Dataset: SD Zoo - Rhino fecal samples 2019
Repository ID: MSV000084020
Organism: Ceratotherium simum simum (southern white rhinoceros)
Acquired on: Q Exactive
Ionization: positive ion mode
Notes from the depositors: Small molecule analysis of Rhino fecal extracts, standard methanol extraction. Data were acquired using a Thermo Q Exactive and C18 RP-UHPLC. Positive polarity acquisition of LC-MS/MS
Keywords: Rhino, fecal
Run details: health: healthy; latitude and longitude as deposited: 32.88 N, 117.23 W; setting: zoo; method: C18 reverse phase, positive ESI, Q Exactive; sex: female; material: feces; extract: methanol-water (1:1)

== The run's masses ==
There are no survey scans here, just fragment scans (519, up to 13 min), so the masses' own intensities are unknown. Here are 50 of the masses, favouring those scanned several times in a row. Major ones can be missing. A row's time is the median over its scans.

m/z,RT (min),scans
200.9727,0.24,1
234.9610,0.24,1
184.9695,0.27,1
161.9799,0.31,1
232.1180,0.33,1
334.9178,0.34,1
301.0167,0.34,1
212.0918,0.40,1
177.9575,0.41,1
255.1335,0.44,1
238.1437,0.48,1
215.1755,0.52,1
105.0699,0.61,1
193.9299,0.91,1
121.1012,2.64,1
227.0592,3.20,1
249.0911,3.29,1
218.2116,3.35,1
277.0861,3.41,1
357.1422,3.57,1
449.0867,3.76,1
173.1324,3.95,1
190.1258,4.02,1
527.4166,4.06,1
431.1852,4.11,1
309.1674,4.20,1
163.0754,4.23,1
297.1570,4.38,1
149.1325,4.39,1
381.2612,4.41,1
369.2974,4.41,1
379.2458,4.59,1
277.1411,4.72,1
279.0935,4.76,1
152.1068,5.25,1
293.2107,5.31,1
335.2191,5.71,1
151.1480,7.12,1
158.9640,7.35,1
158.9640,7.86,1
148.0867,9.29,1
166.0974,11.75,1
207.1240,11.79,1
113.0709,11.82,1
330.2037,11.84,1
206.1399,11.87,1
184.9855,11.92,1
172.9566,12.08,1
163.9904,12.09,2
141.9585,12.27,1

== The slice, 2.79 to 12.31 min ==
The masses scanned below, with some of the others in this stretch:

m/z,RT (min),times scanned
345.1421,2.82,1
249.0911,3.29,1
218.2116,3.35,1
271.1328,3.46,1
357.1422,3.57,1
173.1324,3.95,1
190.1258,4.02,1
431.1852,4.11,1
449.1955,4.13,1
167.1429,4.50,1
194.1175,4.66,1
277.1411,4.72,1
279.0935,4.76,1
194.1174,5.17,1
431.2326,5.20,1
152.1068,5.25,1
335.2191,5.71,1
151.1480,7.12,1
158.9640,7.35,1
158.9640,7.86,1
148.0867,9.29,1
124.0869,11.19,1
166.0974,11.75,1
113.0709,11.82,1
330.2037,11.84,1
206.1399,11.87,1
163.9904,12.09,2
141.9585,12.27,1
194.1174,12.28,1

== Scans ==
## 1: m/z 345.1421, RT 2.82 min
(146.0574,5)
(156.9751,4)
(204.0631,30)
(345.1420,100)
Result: The ion is C16H22N2NaO5+. Estimated probability 0.96.
Peaks:
  345.1420 C16H22N2NaO5+ precursor
  204.0631 C9H11NNaO3+ loss of C7H11NO2
  146.0574 C7H9NNaO+ loss of C9H13NO4

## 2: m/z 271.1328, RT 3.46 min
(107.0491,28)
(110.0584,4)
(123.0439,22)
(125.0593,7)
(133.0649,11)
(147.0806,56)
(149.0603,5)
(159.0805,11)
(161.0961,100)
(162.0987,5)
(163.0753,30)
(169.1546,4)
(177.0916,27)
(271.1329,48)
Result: The ion is C17H19O3+. Estimated probability 1.00.
Peaks:
  271.1329 C17H19O3+ precursor
  177.0916 C11H13O2+ loss of C6H6O
  163.0753 C10H11O2+ loss of C7H8O
  161.0961 C11H13O+ loss of C6H6O2
  159.0805 C11H11O+ loss of C6H8O2
  149.0603 C9H9O2+ loss of C8H10O
  147.0806 C10H11O+ loss of C7H8O2
  133.0649 C9H9O+ loss of C8H10O2
  125.0593 C7H9O2+ loss of C10H10O
  123.0439 C7H7O2+ loss of C10H12O
  107.0491 C7H7O+ loss of C10H12O2

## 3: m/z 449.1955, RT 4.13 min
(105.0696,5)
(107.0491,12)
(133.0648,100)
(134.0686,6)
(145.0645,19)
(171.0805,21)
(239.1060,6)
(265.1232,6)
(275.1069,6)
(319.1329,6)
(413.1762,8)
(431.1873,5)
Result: Likely formula C27H28O6 ([M+H]+, ion C27H29O6+). Estimated probability 0.90.
Peaks:
  319.1329 C21H19O3+ loss of C6H10O3
  275.1069 C19H15O2+ loss of C8H14O4
  265.1232 C18H17O2+ loss of C9H12O4
  239.1060 C16H15O2+
  171.0805 C12H11O+
  145.0645 C10H9O+
  133.0648 C9H9O+
  107.0491 C7H7O+
  105.0696 C8H9+

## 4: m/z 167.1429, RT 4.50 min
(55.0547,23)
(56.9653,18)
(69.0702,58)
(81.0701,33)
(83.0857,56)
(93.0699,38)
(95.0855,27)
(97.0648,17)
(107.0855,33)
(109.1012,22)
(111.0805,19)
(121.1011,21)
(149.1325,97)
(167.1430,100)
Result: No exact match. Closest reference: 12-Hydroxy lauric acid, O=C(O)CCCCCCCCCCCO ([M+H-2H2O]+ 181.1587), shifted by -14.0157 (-CH2). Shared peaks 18, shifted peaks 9. Ion formula C11H19O+. The scaffold is a hypothesis.
Peaks:
  167.1430 C11H19O+ precursor
  149.1325 C11H17+ loss of H2O
  121.1011 C9H13+ loss of C2H6O
  111.0805 C7H11O+ loss of C4H8
  109.1012 C8H13+ loss of C3H6O
  107.0855 C8H11+ loss of C3H8O
  97.0648 C6H9O+ loss of C5H10
  95.0855 C7H11+ loss of C4H8O
  93.0699 C7H9+ loss of C4H10O
  83.0857 C6H11+ loss of C5H8O
  81.0701 C6H9+ loss of C5H10O
  69.0702 C5H9+ loss of C6H10O
  55.0547 C4H7+ loss of C7H12O

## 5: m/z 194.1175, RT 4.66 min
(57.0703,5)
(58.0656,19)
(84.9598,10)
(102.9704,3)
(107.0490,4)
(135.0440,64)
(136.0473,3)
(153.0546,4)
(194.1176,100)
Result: The ion is C11H16NO2+. Estimated probability 1.00.
Ranked candidates for C11H16NO2 [M]+:
  (4-carboxyphenyl)methyl-trimethylazanium, C[N+](C)(C)Cc1ccc(C(=O)O)cc1 (0.32)
  (3-carboxyphenyl)methyl-trimethylazanium, C[N+](C)(C)Cc1cccc(C(=O)O)c1 (0.05)
  something else (0.63)
Peaks:
  194.1176 C11H16NO2+ precursor
  135.0440 C8H7O2+ loss of C3H9N
  107.0490 C7H7O+ loss of C4H9NO
  58.0656 C3H8N+ loss of C8H8O2
  57.0703 C4H9+ loss of C7H7NO2

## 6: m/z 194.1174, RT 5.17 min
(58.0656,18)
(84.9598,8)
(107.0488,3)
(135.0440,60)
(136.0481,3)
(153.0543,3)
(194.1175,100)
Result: The ion is C11H16NO2+. Estimated probability 1.00.
Ranked candidates for C11H16NO2 [M]+:
  (4-carboxyphenyl)methyl-trimethylazanium, C[N+](C)(C)Cc1ccc(C(=O)O)cc1 (0.32)
  (3-carboxyphenyl)methyl-trimethylazanium, C[N+](C)(C)Cc1cccc(C(=O)O)c1 (0.05)
  something else (0.63)
Peaks:
  194.1175 C11H16NO2+ precursor
  135.0440 C8H7O2+ loss of C3H9N
  107.0488 C7H7O+ loss of C4H9NO
  58.0656 C3H8N+ loss of C8H8O2

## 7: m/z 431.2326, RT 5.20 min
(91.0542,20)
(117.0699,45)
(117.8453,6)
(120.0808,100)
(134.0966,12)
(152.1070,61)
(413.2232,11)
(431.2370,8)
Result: Likely formula C27H30N2O3 ([M+H]+, ion C27H31N2O3+). Estimated probability 0.99.
Ranked candidates for C27H30N2O3 [M+H]+:
  O=C(CCc1ccccc1)NC(Cc1ccccc1)C(=O)NC(CO)Cc1ccccc1 (in silico) (0.23)
  something else (0.77)
Peaks:
  431.2370 C27H31N2O3+ precursor
  413.2232 C27H29N2O2+ loss of H2O
  152.1070 C9H14NO+
  134.0966 C9H12N+
  120.0808 C8H10N+
  117.0699 C9H9+
  91.0542 C7H7+

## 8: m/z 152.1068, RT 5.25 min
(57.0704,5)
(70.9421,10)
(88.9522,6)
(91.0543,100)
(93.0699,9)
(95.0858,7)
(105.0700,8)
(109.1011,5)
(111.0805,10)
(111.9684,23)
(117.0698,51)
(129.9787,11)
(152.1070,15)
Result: The ion is C9H14NO+. Estimated probability 1.00. Likely class: Benzene and substituted derivatives.
Peaks:
  152.1070 C9H14NO+ precursor
  117.0698 C9H9+ loss of H2O + NH3
  111.0805 C7H11O+ loss of C2H3N
  109.1011 C8H13+ loss of HNCO
  105.0700 C8H9+ loss of CH5NO
  95.0858 C7H11+ loss of C2H3NO
  93.0699 C7H9+ loss of C2H5NO
  91.0543 C7H7+ loss of C2H7NO
  57.0704 C4H9+ loss of C5H5NO

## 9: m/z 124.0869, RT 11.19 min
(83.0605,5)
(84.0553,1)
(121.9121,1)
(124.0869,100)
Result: The ion is C6H10N3+. Estimated probability 1.00.
Peaks:
  124.0869 C6H10N3+ precursor
  84.0553 C3H6N3+ loss of C3H4
  83.0605 C4H7N2+ loss of C2H3N

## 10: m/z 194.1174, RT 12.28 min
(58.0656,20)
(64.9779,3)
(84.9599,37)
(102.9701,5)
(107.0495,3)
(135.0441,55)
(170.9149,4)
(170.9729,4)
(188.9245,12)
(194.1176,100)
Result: The ion is C11H16NO2+. Estimated probability 1.00.
Ranked candidates for C11H16NO2 [M]+:
  (4-carboxyphenyl)methyl-trimethylazanium, C[N+](C)(C)Cc1ccc(C(=O)O)cc1 (0.32)
  (3-carboxyphenyl)methyl-trimethylazanium, C[N+](C)(C)Cc1cccc(C(=O)O)c1 (0.05)
  something else (0.63)
Peaks:
  194.1176 C11H16NO2+ precursor
  135.0441 C8H7O2+ loss of C3H9N
  107.0495 C7H7O+ loss of C4H9NO
  58.0656 C3H8N+ loss of C8H8O2

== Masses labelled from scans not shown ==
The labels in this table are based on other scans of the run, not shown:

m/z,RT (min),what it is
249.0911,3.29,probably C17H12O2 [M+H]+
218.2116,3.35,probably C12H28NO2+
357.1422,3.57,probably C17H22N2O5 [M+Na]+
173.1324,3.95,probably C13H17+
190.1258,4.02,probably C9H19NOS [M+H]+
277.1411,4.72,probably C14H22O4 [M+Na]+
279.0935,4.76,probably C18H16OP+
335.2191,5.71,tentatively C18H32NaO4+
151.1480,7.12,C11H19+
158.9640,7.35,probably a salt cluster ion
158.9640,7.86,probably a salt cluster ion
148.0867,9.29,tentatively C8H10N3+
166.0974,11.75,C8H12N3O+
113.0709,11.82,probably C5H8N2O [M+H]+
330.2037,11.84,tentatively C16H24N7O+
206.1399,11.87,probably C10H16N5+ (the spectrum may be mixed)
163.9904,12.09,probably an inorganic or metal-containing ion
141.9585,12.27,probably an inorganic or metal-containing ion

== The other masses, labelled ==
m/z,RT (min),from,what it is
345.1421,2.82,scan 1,C16H22N2NaO5+
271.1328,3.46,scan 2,C17H19O3+
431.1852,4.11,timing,probably [M+H-H2O]+ of the molecule that gives 449.1955 (C27H28O6)
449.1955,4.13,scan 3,probably C27H28O6 [M+H]+
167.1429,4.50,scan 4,C11H19O+
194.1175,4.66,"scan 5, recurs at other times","C11H16NO2+ (perhaps background, or a peak's tail)"
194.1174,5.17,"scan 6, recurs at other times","C11H16NO2+ (perhaps background, or a peak's tail)"
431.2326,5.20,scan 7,probably C27H30N2O3 [M+H]+
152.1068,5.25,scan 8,C9H14NO+
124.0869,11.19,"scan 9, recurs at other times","C6H10N3+ (perhaps background, or a peak's tail)"
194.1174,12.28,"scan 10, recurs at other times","C11H16NO2+ (perhaps background, or a peak's tail)"

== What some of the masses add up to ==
- At 4.13 min, 2 masses probably come from one molecule, C27H28O6: 449.1955 [M+H]+ and 431.1852 [M+H-H2O]+.